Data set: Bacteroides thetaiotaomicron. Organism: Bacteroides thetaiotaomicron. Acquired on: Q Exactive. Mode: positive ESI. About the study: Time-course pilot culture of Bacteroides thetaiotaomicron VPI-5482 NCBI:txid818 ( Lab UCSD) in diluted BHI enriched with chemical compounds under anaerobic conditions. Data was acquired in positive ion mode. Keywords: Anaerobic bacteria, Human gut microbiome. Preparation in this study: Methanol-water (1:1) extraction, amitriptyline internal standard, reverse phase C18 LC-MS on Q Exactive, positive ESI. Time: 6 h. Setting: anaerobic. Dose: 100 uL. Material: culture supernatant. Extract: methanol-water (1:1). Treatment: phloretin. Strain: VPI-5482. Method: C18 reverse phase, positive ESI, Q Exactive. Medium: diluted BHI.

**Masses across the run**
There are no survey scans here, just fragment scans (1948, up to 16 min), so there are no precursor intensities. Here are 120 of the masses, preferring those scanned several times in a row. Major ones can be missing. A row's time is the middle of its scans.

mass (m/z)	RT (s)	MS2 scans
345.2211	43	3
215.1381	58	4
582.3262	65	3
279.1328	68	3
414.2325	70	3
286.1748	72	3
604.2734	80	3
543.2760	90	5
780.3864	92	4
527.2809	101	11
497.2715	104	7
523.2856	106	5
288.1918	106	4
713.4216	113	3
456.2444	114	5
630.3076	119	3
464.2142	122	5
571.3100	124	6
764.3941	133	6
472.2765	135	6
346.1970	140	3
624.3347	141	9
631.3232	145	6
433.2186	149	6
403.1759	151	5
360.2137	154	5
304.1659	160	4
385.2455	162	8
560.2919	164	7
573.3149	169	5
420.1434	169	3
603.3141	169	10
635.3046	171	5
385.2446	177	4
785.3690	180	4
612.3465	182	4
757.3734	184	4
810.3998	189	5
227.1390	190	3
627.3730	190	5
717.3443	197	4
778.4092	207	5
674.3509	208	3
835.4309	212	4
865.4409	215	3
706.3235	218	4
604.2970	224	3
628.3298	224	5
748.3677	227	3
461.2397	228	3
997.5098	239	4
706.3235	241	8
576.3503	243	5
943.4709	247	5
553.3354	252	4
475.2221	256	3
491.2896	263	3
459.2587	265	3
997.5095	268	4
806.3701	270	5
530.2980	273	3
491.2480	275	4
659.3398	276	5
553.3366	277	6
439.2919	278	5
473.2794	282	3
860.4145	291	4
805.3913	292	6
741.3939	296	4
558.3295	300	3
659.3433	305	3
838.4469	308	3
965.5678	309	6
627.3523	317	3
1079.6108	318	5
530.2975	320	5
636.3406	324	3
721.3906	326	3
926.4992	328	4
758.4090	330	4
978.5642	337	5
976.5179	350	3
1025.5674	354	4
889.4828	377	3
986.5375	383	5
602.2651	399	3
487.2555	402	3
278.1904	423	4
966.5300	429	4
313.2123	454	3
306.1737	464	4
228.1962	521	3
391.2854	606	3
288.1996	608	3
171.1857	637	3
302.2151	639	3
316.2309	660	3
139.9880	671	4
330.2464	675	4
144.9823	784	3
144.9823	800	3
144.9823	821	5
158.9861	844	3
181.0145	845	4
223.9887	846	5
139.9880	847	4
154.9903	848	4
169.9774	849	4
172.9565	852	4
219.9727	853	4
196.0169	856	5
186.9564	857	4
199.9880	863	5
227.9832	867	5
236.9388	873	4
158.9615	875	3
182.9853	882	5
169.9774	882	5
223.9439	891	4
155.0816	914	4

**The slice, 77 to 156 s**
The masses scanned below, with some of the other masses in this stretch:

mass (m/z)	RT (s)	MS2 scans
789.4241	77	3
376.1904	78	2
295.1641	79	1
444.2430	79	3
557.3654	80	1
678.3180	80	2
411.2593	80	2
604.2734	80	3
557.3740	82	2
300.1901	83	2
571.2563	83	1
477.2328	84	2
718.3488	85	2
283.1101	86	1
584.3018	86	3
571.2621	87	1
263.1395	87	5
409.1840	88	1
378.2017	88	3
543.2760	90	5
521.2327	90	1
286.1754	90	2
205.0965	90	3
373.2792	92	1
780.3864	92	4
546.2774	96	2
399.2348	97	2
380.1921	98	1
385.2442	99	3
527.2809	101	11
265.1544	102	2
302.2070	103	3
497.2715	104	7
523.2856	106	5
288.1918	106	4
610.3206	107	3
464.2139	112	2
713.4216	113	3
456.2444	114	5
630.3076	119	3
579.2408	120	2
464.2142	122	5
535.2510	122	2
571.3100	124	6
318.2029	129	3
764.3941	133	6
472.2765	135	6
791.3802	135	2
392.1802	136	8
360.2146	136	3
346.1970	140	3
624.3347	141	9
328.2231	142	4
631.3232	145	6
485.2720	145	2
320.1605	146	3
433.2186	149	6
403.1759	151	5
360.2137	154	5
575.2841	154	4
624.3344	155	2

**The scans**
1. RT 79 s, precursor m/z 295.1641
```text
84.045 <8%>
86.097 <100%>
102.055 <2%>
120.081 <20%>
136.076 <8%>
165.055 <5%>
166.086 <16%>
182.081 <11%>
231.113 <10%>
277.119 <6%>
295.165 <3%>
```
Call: Tentatively H-Leu-Tyr-OH, CC(C)CC(N)C(=O)NC(Cc1ccc(O)cc1)C(=O)O or a related isomer (C15H22N2O4, [M+H]+). (p = 0.56). Class: Carboxylic acids and derivatives.
Fragment ions:
- 84.045 C4H6NO+
- 86.097 C5H12N+
- 120.081 C8H10N+
- 136.076 C8H10NO+
- 165.055 C9H9O3+
- 166.086 C9H12NO2+
- 182.081 C9H12NO3+
- 231.113 C13H15N2O2+
- 295.165 precursor

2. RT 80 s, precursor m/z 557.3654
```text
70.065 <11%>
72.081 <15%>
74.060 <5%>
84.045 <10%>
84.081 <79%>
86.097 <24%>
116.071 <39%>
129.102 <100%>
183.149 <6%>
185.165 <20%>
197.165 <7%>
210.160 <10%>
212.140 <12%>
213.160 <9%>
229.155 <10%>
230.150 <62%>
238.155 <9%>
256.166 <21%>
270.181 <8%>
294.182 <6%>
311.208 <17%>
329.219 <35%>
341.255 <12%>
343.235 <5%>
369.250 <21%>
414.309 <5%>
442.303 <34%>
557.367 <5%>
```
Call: Tentatively CCC(C)C(NC(=O)C(NC(=O)C(CCCCN)NC(=O)C(N)C(C)O)C(C)C)C(=O)N1CCCC1C(=O)O or a related isomer (C26H48N6O7, [M+H]+). (p = 0.51).
Ranked candidates for C26H48N6O7 [M+H]+:
- CCC(C)C(NC(=O)C(NC(=O)C(CCCCN)NC(=O)C(N)C(C)O)C(C)C)C(=O)N1CCCC1C(=O)O (0.14)
- not listed (0.86)
Fragment ions:
- 70.065 C4H8N+
- 72.081 C4H10N+
- 74.060 C3H8NO+
- 84.045 C4H6NO+
- 84.081 C5H10N+
- 86.097 C5H12N+
- 116.071 C5H10NO2+
- 129.102 C6H13N2O+
- 183.149 C10H19N2O+
- 185.165 C10H21N2O+
- 197.165 C11H21N2O+
- 210.160 C11H20N3O+
- 212.140 C10H18N3O2+
- 213.160 C11H21N2O2+
- 229.155 C11H21N2O3+
- 230.150 C10H20N3O3+
- 238.155 C12H20N3O2+
- 256.166 C12H22N3O3+
- 270.181 C13H24N3O3+
- 294.182 C15H24N3O3+
- 329.219 C15H29N4O4+
- 341.255 C17H33N4O3+
- 343.235 C16H31N4O4+
- 369.250 C18H33N4O4+
- 414.309 C20H40N5O4+
- 442.303 C21H40N5O5+
- 557.367 precursor

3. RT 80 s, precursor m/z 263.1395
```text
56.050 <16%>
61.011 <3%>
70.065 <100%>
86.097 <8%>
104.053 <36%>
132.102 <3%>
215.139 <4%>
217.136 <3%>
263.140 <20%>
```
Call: Ion formula probably C14H19N2O3+. May be an in-source fragment. (p = 0.84).
Fragment ions:
- 56.050 C3H6N+
- 70.065 C4H8N+
- 86.097 C5H12N+
- 263.140 precursor

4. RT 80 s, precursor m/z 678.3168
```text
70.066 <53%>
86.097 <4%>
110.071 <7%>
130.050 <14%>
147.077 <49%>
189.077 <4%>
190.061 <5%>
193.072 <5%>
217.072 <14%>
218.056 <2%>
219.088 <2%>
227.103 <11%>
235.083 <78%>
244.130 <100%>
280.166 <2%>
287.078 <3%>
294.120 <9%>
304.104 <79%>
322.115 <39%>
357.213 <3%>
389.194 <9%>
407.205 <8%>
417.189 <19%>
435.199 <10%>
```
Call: Ion formula probably C29H44N9O10+. (p = 0.85).
Fragment ions:
- 70.066 C4H8N+
- 110.071 C5H8N3+
- 130.050 C5H8NO3+
- 147.077 C5H11N2O3+
- 190.061 C9H8N3O2+
- 193.072 C8H9N4O2+
- 217.072 C10H9N4O2+
- 227.103 C10H15N2O4+
- 235.083 C10H11N4O3+

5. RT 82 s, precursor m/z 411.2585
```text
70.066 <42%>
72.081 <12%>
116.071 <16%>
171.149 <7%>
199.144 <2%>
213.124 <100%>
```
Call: [M+H]+ of C20H34N4O5; probably CC(C)C(N)C(=O)NC(C(=O)N1CCCC1C(=O)N1CCCC1C(=O)O)C(C)C or a near isomer. (p = 0.76).
Fragment ions:
- 70.066 C4H8N+
- 72.081 C4H10N+
- 116.071 C5H10NO2+
- 171.149 C9H19N2O+
- 213.124 C10H17N2O3+

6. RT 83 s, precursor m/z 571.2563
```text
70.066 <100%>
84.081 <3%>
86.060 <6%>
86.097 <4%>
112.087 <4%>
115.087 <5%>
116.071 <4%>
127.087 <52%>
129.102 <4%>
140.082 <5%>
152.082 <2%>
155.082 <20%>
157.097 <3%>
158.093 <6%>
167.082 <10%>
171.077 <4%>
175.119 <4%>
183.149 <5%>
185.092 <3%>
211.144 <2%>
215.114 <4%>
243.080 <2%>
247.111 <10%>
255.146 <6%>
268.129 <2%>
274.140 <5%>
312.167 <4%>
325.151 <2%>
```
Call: Low-mass fragments fit 158.093 C6H12N3O2+, 115.087 C5H11N2O+, 86.060 C4H8NO+, 70.066 C4H8N+. Often a marker: 70.066 (proline immonium); isomers are possible. Formula: undetermined. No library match.

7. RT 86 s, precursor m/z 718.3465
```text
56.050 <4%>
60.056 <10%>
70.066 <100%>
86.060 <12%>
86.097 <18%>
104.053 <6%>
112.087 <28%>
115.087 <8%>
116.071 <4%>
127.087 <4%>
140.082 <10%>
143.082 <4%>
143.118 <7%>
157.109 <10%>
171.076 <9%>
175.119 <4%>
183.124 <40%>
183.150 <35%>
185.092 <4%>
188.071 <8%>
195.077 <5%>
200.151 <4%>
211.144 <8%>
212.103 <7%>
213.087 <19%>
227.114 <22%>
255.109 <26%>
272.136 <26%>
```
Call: Low-mass fragments fit 171.076 C7H11N2O3+, 143.118 C7H15N2O+, 140.082 C6H10N3O+, 115.087 C5H11N2O+, 86.097 C5H12N+, 86.060 C4H8NO+, 70.066 C4H8N+. Often a marker: 86.097 (leucine or isoleucine immonium), 70.066 (proline immonium); isomers are possible. Formula candidates: C39H52N5O4S2+, score 0.20. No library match.

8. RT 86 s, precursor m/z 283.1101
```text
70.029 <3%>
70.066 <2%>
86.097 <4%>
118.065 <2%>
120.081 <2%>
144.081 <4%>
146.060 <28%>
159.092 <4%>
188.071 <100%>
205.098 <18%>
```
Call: Formula candidates: C13H19N2O3S+, score 0.15. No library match.

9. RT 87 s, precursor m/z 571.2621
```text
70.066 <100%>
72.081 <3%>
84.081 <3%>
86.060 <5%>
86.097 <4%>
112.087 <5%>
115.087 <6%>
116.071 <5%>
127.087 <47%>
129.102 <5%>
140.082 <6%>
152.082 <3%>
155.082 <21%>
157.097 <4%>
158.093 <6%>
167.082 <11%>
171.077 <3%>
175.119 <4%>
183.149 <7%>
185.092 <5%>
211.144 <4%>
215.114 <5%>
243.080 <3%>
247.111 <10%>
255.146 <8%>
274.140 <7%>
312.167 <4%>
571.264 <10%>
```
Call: Low-mass fragments fit 158.093 C6H12N3O2+, 140.082 C6H10N3O+, 127.087 C6H11N2O+, 115.087 C5H11N2O+, 70.066 C4H8N+. Often a marker: 70.066 (proline immonium); isomers are possible. Formula candidates: C25H39N4O11+, score 0.09. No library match.

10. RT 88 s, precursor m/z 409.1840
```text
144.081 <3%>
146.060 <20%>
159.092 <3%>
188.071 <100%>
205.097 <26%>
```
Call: Ion formula probably C19H30NaO8+. This spectrum alone may not be enough to confirm it. Some main peaks are unassigned, so the spectrum may be mixed.

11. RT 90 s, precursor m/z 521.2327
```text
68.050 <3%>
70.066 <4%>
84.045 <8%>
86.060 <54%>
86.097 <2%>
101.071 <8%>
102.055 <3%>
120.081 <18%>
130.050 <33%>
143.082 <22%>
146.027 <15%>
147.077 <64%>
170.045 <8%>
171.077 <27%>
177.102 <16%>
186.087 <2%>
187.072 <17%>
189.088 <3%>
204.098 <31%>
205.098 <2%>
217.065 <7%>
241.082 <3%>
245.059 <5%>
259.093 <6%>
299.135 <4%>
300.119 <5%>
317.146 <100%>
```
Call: C23H33N6O8+; most likely C23H32N6O8 as [M+H]+. No structure assigned. (p = 0.86).
Ranked candidates for C23H32N6O8 [M+H]+:
- NCC(=O)NC(Cc1ccccc1)C(=O)N1CC(O)CC1C(=O)NCC(=O)NC(CCC(N)=O)C(=O)O (in silico) (0.21)
- not listed (0.79)
Fragment ions:
- 70.066 C4H8N+
- 84.045 C4H6NO+
- 86.060 C4H8NO+
- 101.071 C4H9N2O+
- 120.081 C8H10N+
- 130.050 C5H8NO3+
- 143.082 C6H11N2O2+
- 147.077 C5H11N2O3+
- 170.045 C7H8NO4+
- 171.077 C7H11N2O3+
- 177.102 C10H13N2O+
- 187.072 C7H11N2O4+
- 204.098 C7H14N3O4+
- 217.065 C16H9O+
- 245.059 C17H9O2+
- 300.119 C12H18N3O6+
- 317.146 C12H21N4O6+

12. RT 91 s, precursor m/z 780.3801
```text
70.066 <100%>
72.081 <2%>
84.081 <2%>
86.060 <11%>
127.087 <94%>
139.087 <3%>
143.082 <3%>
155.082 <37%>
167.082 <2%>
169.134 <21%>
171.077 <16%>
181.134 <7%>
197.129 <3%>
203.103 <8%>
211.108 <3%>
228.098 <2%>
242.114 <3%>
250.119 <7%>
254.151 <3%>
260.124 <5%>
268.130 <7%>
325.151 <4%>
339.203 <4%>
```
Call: Low-mass fragments fit 171.077 C7H11N2O3+, 155.082 C7H11N2O2+, 127.087 C6H11N2O+, 86.060 C4H8NO+, 70.066 C4H8N+. Often a marker: 70.066 (proline immonium); isomers are possible. Formula: undetermined. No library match.

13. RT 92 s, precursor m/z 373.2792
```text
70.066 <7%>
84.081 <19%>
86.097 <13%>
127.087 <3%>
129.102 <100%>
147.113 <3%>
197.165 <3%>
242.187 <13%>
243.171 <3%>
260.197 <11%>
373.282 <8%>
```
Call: Tentatively Lys-Ile-Leu, CCC(C)C(NC(=O)C(N)CCCCN)C(=O)NC(CC(C)C)C(=O)O or a related isomer (C18H36N4O4, [M+H]+). (p = 0.52). Class: Polypeptides.
Fragment ions:
- 70.066 C4H8N+
- 84.081 C5H10N+
- 86.097 C5H12N+
- 129.102 C6H13N2O+
- 242.187 C12H24N3O2+
- 260.197 C12H26N3O3+
- 373.282 precursor

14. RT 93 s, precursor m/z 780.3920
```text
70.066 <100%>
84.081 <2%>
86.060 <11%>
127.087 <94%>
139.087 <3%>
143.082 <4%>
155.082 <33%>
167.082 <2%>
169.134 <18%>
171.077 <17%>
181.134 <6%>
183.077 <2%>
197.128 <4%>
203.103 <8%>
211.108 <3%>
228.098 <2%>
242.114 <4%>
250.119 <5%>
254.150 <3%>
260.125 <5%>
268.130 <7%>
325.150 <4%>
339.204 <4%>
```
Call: Ion formula probably C34H54N9O12+. (p = 0.89).
Fragment ions:
- 70.066 C4H8N+
- 86.060 C4H8NO+
- 127.087 C6H11N2O+
- 155.082 C7H11N2O2+
- 169.134 C9H17N2O+
- 171.077 C7H11N2O3+
- 181.134 C10H17N2O+
- 203.103 C8H15N2O4+
- 250.119 C12H16N3O3+

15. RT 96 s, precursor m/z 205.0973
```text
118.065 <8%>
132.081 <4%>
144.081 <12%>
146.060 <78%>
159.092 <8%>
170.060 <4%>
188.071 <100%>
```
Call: [M+H]+ of Tryptophan (C11H12N2O2); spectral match. NC(Cc1c[nH]c2ccccc12)C(=O)O The isomer O=C(O)CNCc1c[nH]c2ccccc12 fits about as well.
Fragment ions:
- 118.065 C8H8N+
- 132.081 C9H10N+
- 144.081 C10H10N+
- 146.060 C9H8NO+
- 159.092 C10H11N2+
- 170.060 C11H8NO+
- 188.071 C11H10NO2+

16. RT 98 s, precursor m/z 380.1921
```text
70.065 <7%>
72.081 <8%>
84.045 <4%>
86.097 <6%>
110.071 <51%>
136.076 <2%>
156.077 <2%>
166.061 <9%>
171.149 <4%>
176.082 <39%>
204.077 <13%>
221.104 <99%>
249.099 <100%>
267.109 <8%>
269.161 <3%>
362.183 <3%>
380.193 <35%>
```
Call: C17H26N5O5+; most likely C17H25N5O5 as [M+H]+. No structure assigned. (p = 0.73).
Fragment ions:
- 70.065 C4H8N+
- 72.081 C4H10N+
- 86.097 C5H12N+
- 110.071 C5H8N3+
- 166.061 C7H8N3O2+
- 171.149 C9H19N2O+
- 176.082 C9H10N3O+
- 204.077 C10H10N3O2+
- 221.104 C10H13N4O2+
- 249.099 C11H13N4O3+
- 267.109 C11H15N4O4+
- 380.193 precursor

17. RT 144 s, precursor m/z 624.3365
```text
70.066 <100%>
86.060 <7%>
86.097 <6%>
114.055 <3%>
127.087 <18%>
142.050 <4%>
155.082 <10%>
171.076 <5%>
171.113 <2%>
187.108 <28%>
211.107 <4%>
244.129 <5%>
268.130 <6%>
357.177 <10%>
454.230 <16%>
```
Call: Low-mass fragments fit 86.097 C5H12N+, 86.060 C4H8NO+, 70.066 C4H8N+. Often a marker: 70.066 (proline immonium); isomers are possible. Formula: undetermined. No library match.

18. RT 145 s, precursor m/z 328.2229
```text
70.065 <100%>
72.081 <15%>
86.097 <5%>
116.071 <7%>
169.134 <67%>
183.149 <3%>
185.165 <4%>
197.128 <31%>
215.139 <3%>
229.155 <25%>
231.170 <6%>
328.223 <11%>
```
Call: Tentatively Diprotin B, CC(C)CC(NC(=O)C1CCCN1C(=O)C(N)C(C)C)C(=O)O or a related isomer (C16H29N3O4, [M+H]+). (p = 0.52).
Ranked candidates for C16H29N3O4 [M+H]+:
- Diprotin B, CC(C)CC(NC(=O)C1CCCN1C(=O)C(N)C(C)C)C(=O)O (0.30)
- CCC(C)C(NC(=O)C1CCCN1C(=O)C(N)C(C)C)C(=O)O (0.11)
- not listed (0.59)
Fragment ions:
- 70.065 C4H8N+
- 72.081 C4H10N+
- 86.097 C5H12N+
- 116.071 C5H10NO2+
- 169.134 C9H17N2O+
- 185.165 C10H21N2O+
- 197.128 C10H17N2O2+
- 229.155 C11H21N2O3+
- 231.170 C11H23N2O3+
- 328.223 precursor

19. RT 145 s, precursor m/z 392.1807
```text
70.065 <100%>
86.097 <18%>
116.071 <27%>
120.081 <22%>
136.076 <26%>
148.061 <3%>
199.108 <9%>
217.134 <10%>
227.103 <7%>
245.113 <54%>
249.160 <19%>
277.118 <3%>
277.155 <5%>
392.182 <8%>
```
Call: C19H26N3O6+; most likely C19H25N3O6 as [M+H]+. No structure assigned. (p = 0.78).
Ranked candidates for C19H25N3O6 [M+H]+:
- Pro-Phe-Glu, O=C(O)CCC(NC(=O)C(Cc1ccccc1)NC(=O)C1CCCN1)C(=O)O (0.09)
- Pro-Glu-Phe, O=C(O)CCC(NC(=O)C1CCCN1)C(=O)NC(Cc1ccccc1)C(=O)O (0.09)
- COC(=O)C(CC(=O)O)NC(=O)C1CCCN1C(=O)C(N)Cc1ccccc1 (in silico) (0.03)
- not listed (0.79)
Fragment ions:
- 70.065 C4H8N+
- 86.097 C5H12N+
- 116.071 C5H10NO2+
- 120.081 C8H10N+
- 136.076 C8H10NO+
- 199.108 C9H15N2O3+
- 217.134 C13H17N2O+
- 227.103 C10H15N2O4+
- 245.113 C10H17N2O5+
- 249.160 C14H21N2O2+
- 277.155 C15H21N2O3+
- 392.182 precursor

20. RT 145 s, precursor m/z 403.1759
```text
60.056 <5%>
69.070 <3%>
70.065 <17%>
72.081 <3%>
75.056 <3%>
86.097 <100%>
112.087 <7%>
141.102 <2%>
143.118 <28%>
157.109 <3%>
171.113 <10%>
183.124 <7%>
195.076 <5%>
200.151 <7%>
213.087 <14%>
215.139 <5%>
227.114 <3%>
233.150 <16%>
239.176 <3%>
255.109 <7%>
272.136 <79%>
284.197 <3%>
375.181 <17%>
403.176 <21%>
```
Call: Ion formula probably C15H27N6O5S+. (p = 0.64).
Ranked candidates for C15H28N6O6S [M+H-H2O]+:
- Arg-Asp-Met, CSCCC(NC(=O)C(CC(=O)O)NC(=O)C(N)CCCN=C(N)N)C(=O)O (0.47)
- not listed (0.53)
Fragment ions:
- 70.065 C4H8N+
- 86.097 C5H12N+
- 112.087 C5H10N3+
- 143.118 C7H15N2O+
- 171.113 C8H15N2O2+
- 183.124 C8H15N4O+
- 195.076 C9H11N2O3+
- 200.151 C8H18N5O+
- 213.087 C9H13N2O4+
- 215.139 C10H19N2O3+
- 255.109 C10H15N4O4+
- 272.136 C10H18N5O4+
- 375.181 C14H27N6O4S+
- 403.176 precursor

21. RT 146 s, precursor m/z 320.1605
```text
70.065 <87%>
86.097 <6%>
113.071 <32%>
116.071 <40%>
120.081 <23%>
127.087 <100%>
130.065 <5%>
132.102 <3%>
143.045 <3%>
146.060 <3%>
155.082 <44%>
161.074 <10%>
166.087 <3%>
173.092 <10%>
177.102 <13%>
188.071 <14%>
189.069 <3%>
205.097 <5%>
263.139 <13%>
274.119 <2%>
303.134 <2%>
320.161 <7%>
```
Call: Tentatively Gly-Phe-Pro, NCC(=O)NC(Cc1ccccc1)C(=O)N1CCCC1C(=O)O or a related isomer (C16H21N3O4, [M+H]+). (p = 0.52). Class: Carboxylic acids and derivatives.
Ranked candidates for C16H21N3O4 [M+H]+:
- Gly-Phe-Pro, NCC(=O)NC(Cc1ccccc1)C(=O)N1CCCC1C(=O)O (0.34)
- Gly-Pro-Phe, NCC(=O)N1CCCC1C(=O)NC(Cc1ccccc1)C(=O)O (0.15)
- not listed (0.51)
Fragment ions:
- 70.065 C4H8N+
- 86.097 C5H12N+
- 113.071 C5H9N2O+
- 116.071 C5H10NO2+
- 120.081 C8H10N+
- 127.087 C6H11N2O+
- 130.065 C9H8N+
- 155.082 C7H11N2O2+
- 173.092 C7H13N2O3+
- 177.102 C10H13N2O+
- 188.071 C11H10NO2+
- 205.097 C11H13N2O2+
- 263.139 C14H19N2O3+
- 320.161 precursor

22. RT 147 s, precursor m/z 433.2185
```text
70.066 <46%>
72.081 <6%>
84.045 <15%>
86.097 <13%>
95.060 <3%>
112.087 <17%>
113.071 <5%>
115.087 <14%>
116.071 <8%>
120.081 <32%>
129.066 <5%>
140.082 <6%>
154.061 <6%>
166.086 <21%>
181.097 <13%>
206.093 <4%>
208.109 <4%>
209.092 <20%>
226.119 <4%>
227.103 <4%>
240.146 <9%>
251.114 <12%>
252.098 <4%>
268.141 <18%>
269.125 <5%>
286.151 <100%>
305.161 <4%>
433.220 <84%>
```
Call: C20H29N6O5+; most likely C20H28N6O5 as [M+H]+. No structure assigned. (p = 0.85).
Ranked candidates:
- N=C(N)NCCCC(NC(=O)C1CCC(=O)N1)C(=O)NC(Cc1ccccc1)C(=O)O as [M+H]+ (in silico) (0.16)
- Glu-Arg-Phe, NC(N)=NCCCC(NC(=O)C(N)CCC(=O)O)C(=O)NC(Cc1ccccc1)C(=O)O as [M+H-H2O]+ (0.05)
- not listed (0.79)
Fragment ions:
- 70.066 C4H8N+
- 72.081 C4H10N+
- 84.045 C4H6NO+
- 86.097 C5H12N+
- 112.087 C5H10N3+
- 113.071 C5H9N2O+
- 115.087 C5H11N2O+
- 116.071 C5H10NO2+
- 120.081 C8H10N+
- 129.066 C5H9N2O2+
- 140.082 C6H10N3O+
- 154.061 C6H8N3O2+
- 166.086 C9H12NO2+
- 181.097 C9H13N2O2+
- 209.092 C10H13N2O3+
- 227.103 C10H15N2O4+
- 240.146 C10H18N5O2+
- 251.114 C11H15N4O3+
- 252.098 C11H14N3O4+
- 268.141 C11H18N5O3+
- 269.125 C11H17N4O4+
- 286.151 C11H20N5O4+
- 305.161 C15H21N4O3+
- 433.220 precursor

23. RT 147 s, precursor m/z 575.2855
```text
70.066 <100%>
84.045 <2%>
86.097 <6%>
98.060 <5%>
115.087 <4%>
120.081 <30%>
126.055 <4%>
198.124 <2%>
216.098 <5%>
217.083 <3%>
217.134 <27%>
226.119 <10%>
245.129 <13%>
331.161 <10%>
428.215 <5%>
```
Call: [M+H]+ of C27H38N6O8; probably NC(=O)CCC(NC(=O)C1CCCN1C(=O)C1CCCN1C(=O)C(N)Cc1ccccc1)C(=O)NC(CO)C(=O)O or a near isomer. (p = 0.74).
Fragment ions:
- 70.066 C4H8N+
- 86.097 C5H12N+
- 98.060 C5H8NO+
- 115.087 C5H11N2O+
- 120.081 C8H10N+
- 126.055 C6H8NO2+
- 216.098 C8H14N3O4+
- 217.134 C13H17N2O+
- 226.119 C10H16N3O3+
- 245.129 C14H17N2O2+
- 331.161 C13H23N4O6+
- 428.215 C18H30N5O7+

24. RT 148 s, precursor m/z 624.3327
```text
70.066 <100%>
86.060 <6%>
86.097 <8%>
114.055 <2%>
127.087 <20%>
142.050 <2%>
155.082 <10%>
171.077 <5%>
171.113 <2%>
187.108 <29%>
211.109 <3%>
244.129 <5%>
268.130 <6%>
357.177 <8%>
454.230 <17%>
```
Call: Low-mass fragments fit 171.077 C7H11N2O3+, 155.082 C7H11N2O2+, 86.097 C5H12N+, 86.060 C4H8NO+, 70.066 C4H8N+. Often a marker: 70.066 (proline immonium); isomers are possible. Formula: undetermined. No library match.

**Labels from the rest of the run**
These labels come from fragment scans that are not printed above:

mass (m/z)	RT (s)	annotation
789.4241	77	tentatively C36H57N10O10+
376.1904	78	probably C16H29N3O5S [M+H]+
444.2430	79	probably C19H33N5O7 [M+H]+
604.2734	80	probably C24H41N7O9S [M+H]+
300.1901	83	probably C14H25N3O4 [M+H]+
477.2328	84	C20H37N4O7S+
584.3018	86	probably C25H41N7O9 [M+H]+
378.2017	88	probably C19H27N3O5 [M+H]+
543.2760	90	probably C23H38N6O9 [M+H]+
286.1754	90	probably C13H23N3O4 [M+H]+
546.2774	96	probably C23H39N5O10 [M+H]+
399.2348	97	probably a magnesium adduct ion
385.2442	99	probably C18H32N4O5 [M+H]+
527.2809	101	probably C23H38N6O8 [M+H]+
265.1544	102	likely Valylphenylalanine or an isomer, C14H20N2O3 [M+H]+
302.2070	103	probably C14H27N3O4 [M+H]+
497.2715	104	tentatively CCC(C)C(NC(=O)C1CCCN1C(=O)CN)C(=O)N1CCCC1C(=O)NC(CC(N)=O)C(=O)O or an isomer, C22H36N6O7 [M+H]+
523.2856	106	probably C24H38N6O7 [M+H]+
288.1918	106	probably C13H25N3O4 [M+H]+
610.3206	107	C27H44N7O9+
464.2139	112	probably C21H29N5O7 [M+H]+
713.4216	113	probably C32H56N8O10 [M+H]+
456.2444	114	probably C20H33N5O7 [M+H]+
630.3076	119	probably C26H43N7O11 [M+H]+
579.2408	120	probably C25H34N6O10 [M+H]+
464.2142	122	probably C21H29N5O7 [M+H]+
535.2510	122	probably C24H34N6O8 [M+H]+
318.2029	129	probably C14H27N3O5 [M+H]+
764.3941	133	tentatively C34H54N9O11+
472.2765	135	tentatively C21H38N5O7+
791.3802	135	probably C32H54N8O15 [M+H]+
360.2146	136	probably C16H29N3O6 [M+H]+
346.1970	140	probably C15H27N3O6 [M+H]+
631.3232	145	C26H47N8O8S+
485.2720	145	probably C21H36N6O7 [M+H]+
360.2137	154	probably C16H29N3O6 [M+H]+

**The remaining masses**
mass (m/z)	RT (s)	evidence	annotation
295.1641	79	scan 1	tentatively H-Leu-Tyr-OH or an isomer, C15H22N2O4 [M+H]+
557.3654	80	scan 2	tentatively CCC(C)C(NC(=O)C(NC(=O)C(CCCCN)NC(=O)C(N)C(C)O)C(C)C)C(=O)N1CCCC1C(=O)O or an isomer, C26H48N6O7 [M+H]+
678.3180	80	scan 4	tentatively C29H44N9O10+
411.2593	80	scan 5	likely CC(C)C(N)C(=O)NC(C(=O)N1CCCC1C(=O)N1CCCC1C(=O)O)C(C)C or an isomer, C20H34N4O5 [M+H]+
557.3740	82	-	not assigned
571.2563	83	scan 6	not assigned
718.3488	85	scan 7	not assigned
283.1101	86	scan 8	not assigned
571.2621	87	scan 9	not assigned
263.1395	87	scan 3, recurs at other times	tentatively C14H19N2O3+ (perhaps background, or a peak's tail)
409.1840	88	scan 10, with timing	tentatively C19H30NaO8+ (the spectrum may be mixed), though it may just be [2M+H]+ of the molecule that gives 205.0965 (putatively Tryptophan or an isomer)
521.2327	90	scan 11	probably C23H32N6O8 [M+H]+
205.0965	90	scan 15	putatively Tryptophan or an isomer, C11H12N2O2 [M+H]+
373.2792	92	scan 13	tentatively Lys-Ile-Leu or an isomer, C18H36N4O4 [M+H]+
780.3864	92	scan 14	tentatively C34H54N9O12+
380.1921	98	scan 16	probably C17H25N5O5 [M+H]+
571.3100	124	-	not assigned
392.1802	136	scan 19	probably C19H25N3O6 [M+H]+
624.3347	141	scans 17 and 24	not assigned
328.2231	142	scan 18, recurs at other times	tentatively Diprotin B or an isomer, C16H29N3O4 [M+H]+ (perhaps background, or a peak's tail)
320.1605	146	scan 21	tentatively Gly-Phe-Pro or an isomer, C16H21N3O4 [M+H]+
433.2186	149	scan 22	probably C20H28N6O5 [M+H]+
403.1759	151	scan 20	tentatively C15H27N6O5S+
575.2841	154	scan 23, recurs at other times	likely NC(=O)CCC(NC(=O)C1CCCN1C(=O)C1CCCN1C(=O)C(N)Cc1ccccc1)C(=O)NC(CO)C(=O)O or an isomer, C27H38N6O8 [M+H]+ (perhaps background, or a peak's tail)
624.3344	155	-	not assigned